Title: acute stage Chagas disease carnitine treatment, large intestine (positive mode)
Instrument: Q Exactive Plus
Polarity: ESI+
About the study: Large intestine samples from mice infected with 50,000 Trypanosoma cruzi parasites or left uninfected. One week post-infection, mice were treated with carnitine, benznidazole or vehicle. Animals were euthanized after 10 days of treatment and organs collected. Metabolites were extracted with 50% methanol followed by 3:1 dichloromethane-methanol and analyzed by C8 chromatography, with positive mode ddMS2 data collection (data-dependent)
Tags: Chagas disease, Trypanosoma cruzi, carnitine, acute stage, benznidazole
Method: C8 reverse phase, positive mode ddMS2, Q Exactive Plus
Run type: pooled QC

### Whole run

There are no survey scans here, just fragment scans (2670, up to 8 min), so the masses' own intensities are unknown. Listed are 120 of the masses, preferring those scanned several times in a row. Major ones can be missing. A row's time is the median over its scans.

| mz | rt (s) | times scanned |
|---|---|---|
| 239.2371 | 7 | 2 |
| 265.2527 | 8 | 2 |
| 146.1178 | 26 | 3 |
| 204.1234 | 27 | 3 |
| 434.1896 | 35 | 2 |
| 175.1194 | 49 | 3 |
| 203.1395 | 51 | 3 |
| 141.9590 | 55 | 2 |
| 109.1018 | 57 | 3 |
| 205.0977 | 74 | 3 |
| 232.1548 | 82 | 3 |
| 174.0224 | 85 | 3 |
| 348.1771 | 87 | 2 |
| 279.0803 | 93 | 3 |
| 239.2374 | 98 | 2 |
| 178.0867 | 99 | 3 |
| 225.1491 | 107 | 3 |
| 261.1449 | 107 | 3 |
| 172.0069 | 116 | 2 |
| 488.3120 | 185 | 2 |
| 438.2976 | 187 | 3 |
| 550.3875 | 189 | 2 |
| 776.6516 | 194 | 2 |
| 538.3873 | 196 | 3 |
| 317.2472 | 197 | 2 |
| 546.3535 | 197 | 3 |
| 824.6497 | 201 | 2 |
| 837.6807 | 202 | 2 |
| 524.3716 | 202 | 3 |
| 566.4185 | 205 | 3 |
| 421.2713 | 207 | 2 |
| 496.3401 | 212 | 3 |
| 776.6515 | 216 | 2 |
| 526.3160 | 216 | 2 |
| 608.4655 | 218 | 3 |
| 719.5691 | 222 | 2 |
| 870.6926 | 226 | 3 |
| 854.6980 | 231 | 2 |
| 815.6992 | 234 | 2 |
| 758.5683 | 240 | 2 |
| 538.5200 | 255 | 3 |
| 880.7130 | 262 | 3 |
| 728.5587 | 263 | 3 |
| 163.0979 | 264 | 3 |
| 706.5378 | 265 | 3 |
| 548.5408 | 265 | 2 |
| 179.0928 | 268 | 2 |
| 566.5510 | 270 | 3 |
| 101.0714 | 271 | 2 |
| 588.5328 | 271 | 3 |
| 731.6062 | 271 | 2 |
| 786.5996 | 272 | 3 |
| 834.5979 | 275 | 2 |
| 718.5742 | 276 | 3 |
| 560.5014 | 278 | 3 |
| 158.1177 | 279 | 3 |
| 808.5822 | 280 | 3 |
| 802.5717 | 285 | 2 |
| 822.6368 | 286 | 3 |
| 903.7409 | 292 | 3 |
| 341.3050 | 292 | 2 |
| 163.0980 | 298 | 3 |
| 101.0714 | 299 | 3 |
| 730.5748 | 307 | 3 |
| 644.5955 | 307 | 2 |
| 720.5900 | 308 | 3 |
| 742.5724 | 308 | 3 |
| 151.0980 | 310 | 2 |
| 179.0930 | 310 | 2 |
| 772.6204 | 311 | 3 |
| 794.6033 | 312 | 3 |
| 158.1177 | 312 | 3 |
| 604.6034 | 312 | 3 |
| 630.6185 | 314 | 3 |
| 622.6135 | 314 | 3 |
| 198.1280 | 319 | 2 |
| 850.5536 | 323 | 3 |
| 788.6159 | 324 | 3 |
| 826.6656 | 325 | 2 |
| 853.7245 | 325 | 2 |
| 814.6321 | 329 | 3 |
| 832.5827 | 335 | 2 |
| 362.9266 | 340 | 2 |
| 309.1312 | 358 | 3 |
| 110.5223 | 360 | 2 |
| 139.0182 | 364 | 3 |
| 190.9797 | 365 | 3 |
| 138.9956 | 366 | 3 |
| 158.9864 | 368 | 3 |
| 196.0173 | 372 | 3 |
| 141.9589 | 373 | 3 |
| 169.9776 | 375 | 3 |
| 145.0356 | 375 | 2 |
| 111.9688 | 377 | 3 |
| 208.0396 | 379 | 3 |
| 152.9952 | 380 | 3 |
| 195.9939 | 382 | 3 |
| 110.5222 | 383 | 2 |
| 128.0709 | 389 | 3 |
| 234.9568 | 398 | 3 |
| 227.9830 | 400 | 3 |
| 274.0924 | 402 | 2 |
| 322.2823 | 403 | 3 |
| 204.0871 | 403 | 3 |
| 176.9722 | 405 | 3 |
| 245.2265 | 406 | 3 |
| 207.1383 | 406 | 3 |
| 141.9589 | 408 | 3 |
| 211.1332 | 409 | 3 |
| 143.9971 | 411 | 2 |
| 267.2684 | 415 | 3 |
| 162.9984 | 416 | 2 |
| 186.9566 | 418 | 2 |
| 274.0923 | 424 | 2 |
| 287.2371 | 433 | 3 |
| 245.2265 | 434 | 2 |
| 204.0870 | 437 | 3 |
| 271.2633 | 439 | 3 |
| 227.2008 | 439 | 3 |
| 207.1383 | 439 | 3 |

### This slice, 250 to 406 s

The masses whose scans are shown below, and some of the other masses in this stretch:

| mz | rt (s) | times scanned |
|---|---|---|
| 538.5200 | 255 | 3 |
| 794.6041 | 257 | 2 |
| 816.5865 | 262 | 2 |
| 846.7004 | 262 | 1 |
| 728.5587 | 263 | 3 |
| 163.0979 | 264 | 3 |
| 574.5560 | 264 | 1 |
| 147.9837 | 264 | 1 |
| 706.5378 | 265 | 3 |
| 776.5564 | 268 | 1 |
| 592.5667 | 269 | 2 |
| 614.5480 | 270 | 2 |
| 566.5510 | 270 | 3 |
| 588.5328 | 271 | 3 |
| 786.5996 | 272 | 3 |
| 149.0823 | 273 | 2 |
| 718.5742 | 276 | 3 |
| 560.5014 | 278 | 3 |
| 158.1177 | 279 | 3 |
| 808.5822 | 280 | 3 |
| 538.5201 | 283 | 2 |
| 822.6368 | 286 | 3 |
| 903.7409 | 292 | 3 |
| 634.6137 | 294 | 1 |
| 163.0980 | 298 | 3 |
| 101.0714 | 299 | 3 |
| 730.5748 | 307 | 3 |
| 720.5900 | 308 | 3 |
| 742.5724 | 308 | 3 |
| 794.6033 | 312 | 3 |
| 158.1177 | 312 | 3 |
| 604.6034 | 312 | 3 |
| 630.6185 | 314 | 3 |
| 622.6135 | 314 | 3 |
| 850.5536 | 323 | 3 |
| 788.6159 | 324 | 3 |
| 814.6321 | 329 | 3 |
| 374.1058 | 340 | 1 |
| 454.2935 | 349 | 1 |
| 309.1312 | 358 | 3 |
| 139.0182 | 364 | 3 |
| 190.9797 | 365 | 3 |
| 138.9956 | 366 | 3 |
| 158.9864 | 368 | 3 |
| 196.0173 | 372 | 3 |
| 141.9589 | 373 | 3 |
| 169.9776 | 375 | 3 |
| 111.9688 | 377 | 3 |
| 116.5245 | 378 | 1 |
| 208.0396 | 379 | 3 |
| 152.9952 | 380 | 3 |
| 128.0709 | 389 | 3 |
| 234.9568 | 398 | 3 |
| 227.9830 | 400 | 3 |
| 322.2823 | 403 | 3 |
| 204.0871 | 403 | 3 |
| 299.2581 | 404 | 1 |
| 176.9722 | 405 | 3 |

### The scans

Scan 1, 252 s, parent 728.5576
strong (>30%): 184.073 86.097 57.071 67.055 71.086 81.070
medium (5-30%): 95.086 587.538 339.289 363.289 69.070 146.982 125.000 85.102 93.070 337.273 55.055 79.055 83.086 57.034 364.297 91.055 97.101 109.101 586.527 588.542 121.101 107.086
Ion formula probably C41H79NO7P+. (p = 0.88). Class: Glycerophospholipids. This scan alone may not settle the call.
Peaks: 55.055 C4H7+; 57.034 C3H5O+; 57.071 C4H9+; 67.055 C5H7+; 69.070 C5H9+; 71.086 C5H11+; 79.055 C6H7+; 81.070 C6H9+; 83.086 C6H11+; 85.102 C6H13+; 86.097 C5H12N+; 91.055 C7H7+; 93.070 C7H9+; 95.086 C7H11+; 97.101 C7H13+; 107.086 C8H11+; 109.101 C8H13+; 121.101 C9H13+; 125.000 C2H6O4P+; 184.073 C5H15NO4P+; 337.273 C21H37O3+; 339.289 C21H39O3+; 363.289 C23H39O3+; 364.297 C19H43NO3P+; 587.538 C39H71O3+

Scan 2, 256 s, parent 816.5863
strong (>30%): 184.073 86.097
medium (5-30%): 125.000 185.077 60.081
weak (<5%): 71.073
Ion formula probably C46H84NNaO7P+. (p = 0.57). Class: Glycerophospholipids.
Peaks: 60.081 C3H10N+; 86.097 C5H12N+

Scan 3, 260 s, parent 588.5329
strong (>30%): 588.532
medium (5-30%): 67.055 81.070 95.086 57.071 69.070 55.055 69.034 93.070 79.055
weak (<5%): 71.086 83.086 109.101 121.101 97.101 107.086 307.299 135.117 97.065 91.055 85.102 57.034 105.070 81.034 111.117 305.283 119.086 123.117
Likely formula C36H71NO3 ([M+Na]+, ion C36H71NNaO3+). (p = 0.75).
Peaks: 55.055 C4H7+; 57.034 C3H5O+; 57.071 C4H9+; 67.055 C5H7+; 69.034 C4H5O+; 69.070 C5H9+; 71.086 C5H11+; 79.055 C6H7+; 81.034 C5H5O+; 81.070 C6H9+; 83.086 C6H11+; 85.102 C6H13+; 91.055 C7H7+; 93.070 C7H9+; 95.086 C7H11+; 97.065 C6H9O+; 97.101 C7H13+; 105.070 C8H9+; 107.086 C8H11+; 109.101 C8H13+; 111.117 C8H15+; 119.086 C9H11+; 121.101 C9H13+; 123.117 C9H15+; 135.117 C10H15+; 588.532 precursor

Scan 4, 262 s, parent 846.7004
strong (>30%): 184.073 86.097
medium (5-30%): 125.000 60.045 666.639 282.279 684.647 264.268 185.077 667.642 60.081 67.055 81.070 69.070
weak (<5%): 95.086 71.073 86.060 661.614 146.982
Likely formula C48H96NO8P ([M+H]+, ion C48H97NO8P+). (p = 0.81). Class: Glycerophospholipids. This scan alone may not settle the call.
Peaks: 60.045 C2H6NO+; 60.081 C3H10N+; 67.055 C5H7+; 69.070 C5H9+; 81.070 C6H9+; 86.060 C4H8NO+; 86.097 C5H12N+; 95.086 C7H11+; 125.000 C2H6O4P+; 184.073 C5H15NO4P+; 264.268 C18H34N+; 282.279 C18H36NO+; 661.614 C43H81O4+; 666.639 C42H84NO4+; 684.647 C42H87NO3P+

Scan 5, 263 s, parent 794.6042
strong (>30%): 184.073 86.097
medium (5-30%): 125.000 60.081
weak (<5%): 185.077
Lipid PC O-38:5 (C46H84NO7P, [M+H]+); chains and positions are not fixed. (p = 0.93).
Peaks: 60.081 C3H10N+; 86.097 C5H12N+; 125.000 C2H6O4P+; 184.073 C5H15NO4P+

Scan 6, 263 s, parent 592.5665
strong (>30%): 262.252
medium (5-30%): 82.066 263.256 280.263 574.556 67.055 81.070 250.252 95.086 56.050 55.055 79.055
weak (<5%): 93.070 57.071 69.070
A weak lead: Cer 38:2;O2, C38H73NO3, [M+H]+. (p = 0.61).
Peaks: 55.055 C4H7+; 56.050 C3H6N+; 57.071 C4H9+; 67.055 C5H7+; 69.070 C5H9+; 79.055 C6H7+; 81.070 C6H9+; 82.066 C5H8N+; 93.070 C7H9+; 95.086 C7H11+; 250.252 C17H32N+; 262.252 C18H32N+; 280.263 C18H34NO+; 574.556 C38H72NO2+ loss of H2O

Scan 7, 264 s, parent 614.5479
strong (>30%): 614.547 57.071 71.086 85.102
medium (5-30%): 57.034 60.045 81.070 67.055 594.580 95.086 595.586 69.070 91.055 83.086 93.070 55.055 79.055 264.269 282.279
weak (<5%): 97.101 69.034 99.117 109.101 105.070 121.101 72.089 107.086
Elutes with scan 6, and together they fit one molecule, C38H73NO3, as [M+H]+ there and [M+Na]+ here. A weak lead: Cer 38:2;O2, C38H73NO3, [M+Na]+. Another ion of the same compound would help confirm this. (p = 0.54).
Peaks: 55.055 C4H7+; 57.034 C3H5O+; 57.071 C4H9+; 60.045 C2H6NO+; 67.055 C5H7+; 69.034 C4H5O+; 69.070 C5H9+; 71.086 C5H11+; 79.055 C6H7+; 81.070 C6H9+; 83.086 C6H11+; 85.102 C6H13+; 91.055 C7H7+; 93.070 C7H9+; 95.086 C7H11+; 97.101 C7H13+; 99.117 C7H15+; 105.070 C8H9+; 107.086 C8H11+; 109.101 C8H13+; 121.101 C9H13+; 264.269 C18H34N+; 282.279 C18H36NO+; 614.547 precursor

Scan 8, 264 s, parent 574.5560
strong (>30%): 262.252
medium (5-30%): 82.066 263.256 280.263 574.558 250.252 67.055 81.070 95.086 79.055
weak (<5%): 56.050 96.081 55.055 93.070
Likely the lipid Cer 38:2;O2 (C38H73NO3, [M+H-H2O]+). (p = 0.73).
Peaks: 55.055 C4H7+; 56.050 C3H6N+; 67.055 C5H7+; 79.055 C6H7+; 81.070 C6H9+; 82.066 C5H8N+; 93.070 C7H9+; 95.086 C7H11+; 96.081 C6H10N+; 250.252 C17H32N+; 262.252 C18H32N+; 280.263 C18H34NO+; 574.558 precursor

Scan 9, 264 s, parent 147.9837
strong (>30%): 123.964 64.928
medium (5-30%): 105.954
Reads as inorganic or metal-containing ion. (p = 0.80)

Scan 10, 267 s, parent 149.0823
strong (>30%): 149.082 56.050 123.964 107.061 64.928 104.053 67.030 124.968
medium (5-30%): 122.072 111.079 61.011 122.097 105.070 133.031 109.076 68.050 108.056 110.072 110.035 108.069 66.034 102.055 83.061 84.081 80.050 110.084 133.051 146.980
Ion formula probably C7H9N4+.

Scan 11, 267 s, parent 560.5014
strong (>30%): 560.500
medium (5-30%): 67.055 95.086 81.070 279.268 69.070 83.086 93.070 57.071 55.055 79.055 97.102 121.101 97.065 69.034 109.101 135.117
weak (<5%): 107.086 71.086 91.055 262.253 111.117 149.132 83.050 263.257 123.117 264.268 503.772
Likely formula C34H67NO3 ([M+Na]+, ion C34H67NNaO3+). (p = 0.78).
Peaks: 55.055 C4H7+; 57.071 C4H9+; 67.055 C5H7+; 69.034 C4H5O+; 69.070 C5H9+; 71.086 C5H11+; 79.055 C6H7+; 81.070 C6H9+; 83.050 C5H7O+; 83.086 C6H11+; 91.055 C7H7+; 93.070 C7H9+; 95.086 C7H11+; 97.065 C6H9O+; 97.102 C7H13+; 107.086 C8H11+; 109.101 C8H13+; 111.117 C8H15+; 121.101 C9H13+; 123.117 C9H15+; 135.117 C10H15+; 149.132 C11H17+; 262.253 C18H32N+; 560.500 precursor

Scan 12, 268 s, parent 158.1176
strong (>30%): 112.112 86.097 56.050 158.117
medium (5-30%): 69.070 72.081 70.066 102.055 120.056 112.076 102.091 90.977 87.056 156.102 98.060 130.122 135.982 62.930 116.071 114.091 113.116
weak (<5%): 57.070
Likely formula C8H15NO2 ([M+H]+, ion C8H16NO2+). (p = 0.85).
Candidates for C8H15NO2 [M+H]+, with the chance of each: 13% 2-(ethenylamino)-4-methylpentanoic acid, C=CNC(CC(C)C)C(=O)O; 4% 2-methyl-4-(2-methylpropyl)-1,3-oxazolidin-5-one, CC(C)CC1NC(C)OC1=O; 83% something else
Peaks: 56.050 C3H6N+; 57.070 C4H9+; 69.070 C5H9+ loss of C3H7NO2; 70.066 C4H8N+ loss of C4H8O2; 72.081 C4H10N+ loss of C4H6O2; 86.097 C5H12N+ loss of C3H4O2; 98.060 C5H8NO+ loss of C3H8O; 102.055 C4H8NO2+ loss of C4H8; 102.091 C5H12NO+ loss of C3H4O; 112.076 C6H10NO+ loss of C2H6O; 112.112 C7H14N+ loss of CH2O2; 114.091 C6H12NO+ loss of C2H4O; 116.071 C5H10NO2+ loss of C3H6; 130.122 C7H16NO+ loss of CO; 158.117 precursor

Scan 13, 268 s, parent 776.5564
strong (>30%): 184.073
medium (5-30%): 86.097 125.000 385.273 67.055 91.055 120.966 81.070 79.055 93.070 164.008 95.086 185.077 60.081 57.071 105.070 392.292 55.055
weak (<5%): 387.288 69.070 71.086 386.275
Ion formula probably C45H79NO7P+. (p = 0.85). Class: Glycerophospholipids.
Peaks: 55.055 C4H7+; 57.071 C4H9+; 60.081 C3H10N+; 67.055 C5H7+; 69.070 C5H9+; 71.086 C5H11+; 79.055 C6H7+; 81.070 C6H9+; 86.097 C5H12N+; 91.055 C7H7+; 93.070 C7H9+; 95.086 C7H11+; 105.070 C8H9+; 125.000 C2H6O4P+; 184.073 C5H15NO4P+; 387.288 C25H39O3+; 392.292 C20H43NO4P+

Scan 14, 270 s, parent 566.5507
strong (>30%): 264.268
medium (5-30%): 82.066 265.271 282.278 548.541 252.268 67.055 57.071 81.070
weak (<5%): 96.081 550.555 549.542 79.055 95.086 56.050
Comes out with scan 3, and the two masses fit one molecule, C36H71NO3, as [M+Na]+ there and [M+H]+ here. [M+H]+ of Cer 18:1;O2/18:0, C36H71NO3 (rule-based lipid annotation).
Peaks: 56.050 C3H6N+; 57.071 C4H9+; 67.055 C5H7+; 79.055 C6H7+; 81.070 C6H9+; 82.066 C5H8N+; 95.086 C7H11+; 96.081 C6H10N+; 252.268 C17H34N+; 264.268 C18H34N+; 282.278 C18H36NO+; 548.541 C36H70NO2+ loss of H2O

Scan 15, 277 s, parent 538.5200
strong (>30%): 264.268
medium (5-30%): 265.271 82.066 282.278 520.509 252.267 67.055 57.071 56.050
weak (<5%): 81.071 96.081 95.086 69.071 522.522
Appears at about the same time as scan 11, and the two masses fit one molecule, C34H67NO3, as [M+Na]+ there and [M+H]+ here. Fragments are those of a ceramide. Mass fits Cer 18:1;O2/16:0, C34H67NO3, as [M+H]+.
Peaks: 56.050 C3H6N+; 57.071 C4H9+; 67.055 C5H7+; 69.071 C5H9+; 81.071 C6H9+; 82.066 C5H8N+; 95.086 C7H11+; 96.081 C6H10N+; 264.268 C18H34N+; 282.278 C18H36NO+; 520.509 C34H66NO2+ loss of H2O

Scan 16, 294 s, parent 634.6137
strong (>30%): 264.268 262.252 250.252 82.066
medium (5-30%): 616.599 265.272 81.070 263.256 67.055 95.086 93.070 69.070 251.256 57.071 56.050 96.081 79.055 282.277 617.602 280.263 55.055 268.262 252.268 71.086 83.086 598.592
Likely formula C41H79NO3 ([M+H]+, ion C41H80NO3+). (p = 0.99). Class: Sphingolipids.
Peaks: 55.055 C4H7+; 56.050 C3H6N+; 57.071 C4H9+; 67.055 C5H7+; 69.070 C5H9+; 71.086 C5H11+; 79.055 C6H7+; 81.070 C6H9+; 82.066 C5H8N+; 83.086 C6H11+; 93.070 C7H9+; 95.086 C7H11+; 96.081 C6H10N+; 250.252 C17H32N+; 252.268 C17H34N+; 262.252 C18H32N+; 264.268 C18H34N+; 280.263 C18H34NO+; 598.592 C41H76NO+ loss of 2 H2O

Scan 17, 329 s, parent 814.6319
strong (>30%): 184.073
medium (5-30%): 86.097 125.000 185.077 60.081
Likely formula C46H88NO8P ([M+H]+, ion C46H89NO8P+). (p = 0.99). Class: Glycerophospholipids.
Peaks: 60.081 C3H10N+; 86.097 C5H12N+; 125.000 C2H6O4P+; 184.073 C5H15NO4P+

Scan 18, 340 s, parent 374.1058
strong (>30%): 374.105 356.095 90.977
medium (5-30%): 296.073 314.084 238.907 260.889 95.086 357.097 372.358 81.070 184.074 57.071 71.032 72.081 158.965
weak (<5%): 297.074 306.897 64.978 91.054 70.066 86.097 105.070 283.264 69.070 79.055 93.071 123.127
Likely formula C13H21NO10 ([M+Na]+, ion C13H21NNaO10+). (p = 0.91).
Candidates for C13H21NO10 [M+Na]+, with the chance of each: 15% N-Acetyl-9-O-acetylneuraminic acid, CC(=O)NC1C(O)CC(O)(C(=O)O)OC1C(O)C(O)COC(C)=O; 8% CC(=O)NC1C(OC(C)=O)CC(O)(C(=O)O)OC1C(O)C(O)CO; 4% 7-O-Acetyl-N-acetylneuraminic acid, CC(=O)NC1C(O)CC(O)(C(=O)O)OC1C(OC(C)=O)C(O)CO; 4% CC(=O)NC1C(C(O)C(O)CO)OC(O)(C(=O)O)CC1(O)C(C)=O; 4% CC(=O)NC1C(O)CC(O)(C(=O)O)OC1C(O)C(CO)OC(C)=O; 65% something else
Peaks: 57.071 C4H9+; 69.070 C5H9+; 70.066 C4H8N+; 72.081 C4H10N+; 79.055 C6H7+; 81.070 C6H9+; 86.097 C5H12N+; 91.054 C7H7+; 93.071 C7H9+; 95.086 C7H11+; 105.070 C8H9+; 314.084 C11H17NNaO8+ loss of C2H4O2; 356.095 C13H19NNaO9+ loss of H2O; 374.105 precursor

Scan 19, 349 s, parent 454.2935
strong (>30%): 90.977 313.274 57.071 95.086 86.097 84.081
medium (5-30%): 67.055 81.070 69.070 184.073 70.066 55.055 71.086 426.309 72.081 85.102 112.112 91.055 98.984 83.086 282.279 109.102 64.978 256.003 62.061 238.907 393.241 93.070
The ion is C21H45NO7P+. (p = 0.98). Class: Glycerophospholipids.
Peaks: 55.055 C4H7+; 57.071 C4H9+; 62.061 C2H8NO+; 67.055 C5H7+; 69.070 C5H9+; 70.066 C4H8N+; 71.086 C5H11+; 72.081 C4H10N+; 81.070 C6H9+; 83.086 C6H11+; 84.081 C5H10N+; 85.102 C6H13+; 86.097 C5H12N+; 91.055 C7H7+; 93.070 C7H9+; 95.086 C7H11+; 98.984 H4O4P+; 109.102 C8H13+; 112.112 C7H14N+; 184.073 C5H15NO4P+; 282.279 C18H36NO+; 313.274 C19H37O3+; 393.241 C19H38O6P+ loss of C2H7NO

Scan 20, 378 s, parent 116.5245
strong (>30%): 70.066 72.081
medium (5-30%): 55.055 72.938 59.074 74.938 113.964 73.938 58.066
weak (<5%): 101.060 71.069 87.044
No confident formula. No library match.

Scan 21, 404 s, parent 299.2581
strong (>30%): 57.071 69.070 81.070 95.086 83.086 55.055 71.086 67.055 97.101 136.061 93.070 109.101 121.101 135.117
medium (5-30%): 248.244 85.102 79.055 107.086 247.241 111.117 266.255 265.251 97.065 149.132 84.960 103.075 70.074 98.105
The ion is C18H35O3+. (p = 0.99).
Peaks: 55.055 C4H7+; 57.071 C4H9+; 67.055 C5H7+; 69.070 C5H9+; 71.086 C5H11+; 79.055 C6H7+; 81.070 C6H9+; 83.086 C6H11+; 85.102 C6H13+; 93.070 C7H9+; 95.086 C7H11+; 97.065 C6H9O+; 97.101 C7H13+; 103.075 C5H11O2+; 107.086 C8H11+; 109.101 C8H13+; 111.117 C8H15+; 121.101 C9H13+; 135.117 C10H15+; 149.132 C11H17+

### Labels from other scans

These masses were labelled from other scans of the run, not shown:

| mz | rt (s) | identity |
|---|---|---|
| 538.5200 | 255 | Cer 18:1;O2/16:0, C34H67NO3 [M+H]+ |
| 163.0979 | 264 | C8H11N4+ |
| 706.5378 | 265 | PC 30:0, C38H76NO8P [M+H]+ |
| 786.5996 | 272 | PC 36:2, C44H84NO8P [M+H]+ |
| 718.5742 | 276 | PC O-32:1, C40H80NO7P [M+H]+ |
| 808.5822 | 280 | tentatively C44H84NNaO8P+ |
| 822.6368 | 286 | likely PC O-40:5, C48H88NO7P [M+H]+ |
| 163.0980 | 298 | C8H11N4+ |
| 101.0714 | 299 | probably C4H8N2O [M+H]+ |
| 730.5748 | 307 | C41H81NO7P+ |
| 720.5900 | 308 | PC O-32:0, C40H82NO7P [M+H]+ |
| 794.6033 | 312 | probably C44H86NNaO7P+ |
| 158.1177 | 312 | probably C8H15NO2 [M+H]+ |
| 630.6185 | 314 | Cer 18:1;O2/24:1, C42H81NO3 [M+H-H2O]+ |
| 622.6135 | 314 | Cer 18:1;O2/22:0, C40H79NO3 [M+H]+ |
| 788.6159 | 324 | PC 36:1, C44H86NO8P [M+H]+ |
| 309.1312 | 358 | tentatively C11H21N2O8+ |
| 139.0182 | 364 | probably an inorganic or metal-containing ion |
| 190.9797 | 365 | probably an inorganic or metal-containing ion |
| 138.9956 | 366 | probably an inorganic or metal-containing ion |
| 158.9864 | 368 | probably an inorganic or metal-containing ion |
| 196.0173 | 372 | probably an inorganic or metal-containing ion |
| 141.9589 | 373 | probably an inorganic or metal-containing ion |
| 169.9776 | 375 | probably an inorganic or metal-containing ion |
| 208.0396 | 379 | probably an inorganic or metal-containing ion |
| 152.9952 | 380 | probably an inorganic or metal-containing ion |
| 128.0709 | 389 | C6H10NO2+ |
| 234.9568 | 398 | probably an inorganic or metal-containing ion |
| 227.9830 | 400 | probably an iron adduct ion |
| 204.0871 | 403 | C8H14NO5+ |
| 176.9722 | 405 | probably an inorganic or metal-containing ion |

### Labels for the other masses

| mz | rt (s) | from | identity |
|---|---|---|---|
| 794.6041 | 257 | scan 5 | PC O-38:5, C46H84NO7P [M+H]+ |
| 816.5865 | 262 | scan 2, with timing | probably [M+Na]+ of the molecule that gives 794.6041 (PC O-38:5) |
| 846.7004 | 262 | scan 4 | probably C48H96NO8P [M+H]+ |
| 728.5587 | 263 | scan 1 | tentatively C41H79NO7P+ |
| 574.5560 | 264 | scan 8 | likely Cer 38:2;O2, C38H73NO3 [M+H-H2O]+ |
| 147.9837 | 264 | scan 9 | probably an inorganic or metal-containing ion |
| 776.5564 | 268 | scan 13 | tentatively C45H79NO7P+ |
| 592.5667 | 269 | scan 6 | tentatively Cer 38:2;O2, C38H73NO3 [M+H]+ |
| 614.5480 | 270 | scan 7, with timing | probably [M+Na]+ of the molecule that gives 592.5667 (tentatively Cer 38:2;O2) |
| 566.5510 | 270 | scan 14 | Cer 18:1;O2/18:0, C36H71NO3 [M+H]+ |
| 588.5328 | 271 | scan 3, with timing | probably [M+Na]+ of the molecule that gives 566.5510 (Cer 18:1;O2/18:0) |
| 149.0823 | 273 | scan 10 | tentatively C7H9N4+ |
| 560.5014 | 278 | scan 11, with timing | probably [M+Na]+ of the molecule that gives 538.5201 (Cer 18:1;O2/16:0) |
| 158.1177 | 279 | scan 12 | probably C8H15NO2 [M+H]+ |
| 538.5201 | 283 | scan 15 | Cer 18:1;O2/16:0, C34H67NO3 [M+H]+ |
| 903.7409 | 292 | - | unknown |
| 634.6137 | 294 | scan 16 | probably C41H79NO3 [M+H]+ |
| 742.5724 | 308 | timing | probably [M+Na]+ of the molecule that gives 720.5900 (PC O-32:0) |
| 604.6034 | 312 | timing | probably [M+H-H2O]+ of the molecule that gives 622.6135 (Cer 18:1;O2/22:0) |
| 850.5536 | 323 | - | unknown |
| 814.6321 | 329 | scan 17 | probably C46H88NO8P [M+H]+ |
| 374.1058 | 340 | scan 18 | probably C13H21NO10 [M+Na]+ |
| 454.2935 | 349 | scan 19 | C21H45NO7P+ |
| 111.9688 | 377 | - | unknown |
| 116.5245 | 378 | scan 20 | unknown |
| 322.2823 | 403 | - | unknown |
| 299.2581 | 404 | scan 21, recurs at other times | C18H35O3+ (perhaps background, or a peak's tail) |

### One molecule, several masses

- At 257 s, 2 masses probably come from one molecule, PC O-38:5 (C46H84NO7P): 794.6041 [M+H]+ and 816.5865 [M+Na]+.
- At 269 s, 2 masses probably come from one molecule, tentatively Cer 38:2;O2 (C38H73NO3): 592.5667 [M+H]+ and 614.5480 [M+Na]+.
- At 270 s, 2 masses probably come from one molecule, Cer 18:1;O2/18:0 (C36H71NO3): 566.5510 [M+H]+ and 588.5328 [M+Na]+.
- At 283 s, 2 masses probably come from one molecule, Cer 18:1;O2/16:0 (C34H67NO3): 538.5201 [M+H]+ and 560.5014 [M+Na]+.
- At 308 s, 2 masses probably come from one molecule, PC O-32:0 (C40H82NO7P): 720.5900 [M+H]+ and 742.5724 [M+Na]+.
- At 314 s, 2 masses probably come from one molecule, Cer 18:1;O2/22:0 (C40H79NO3): 622.6135 [M+H]+ and 604.6034 [M+H-H2O]+.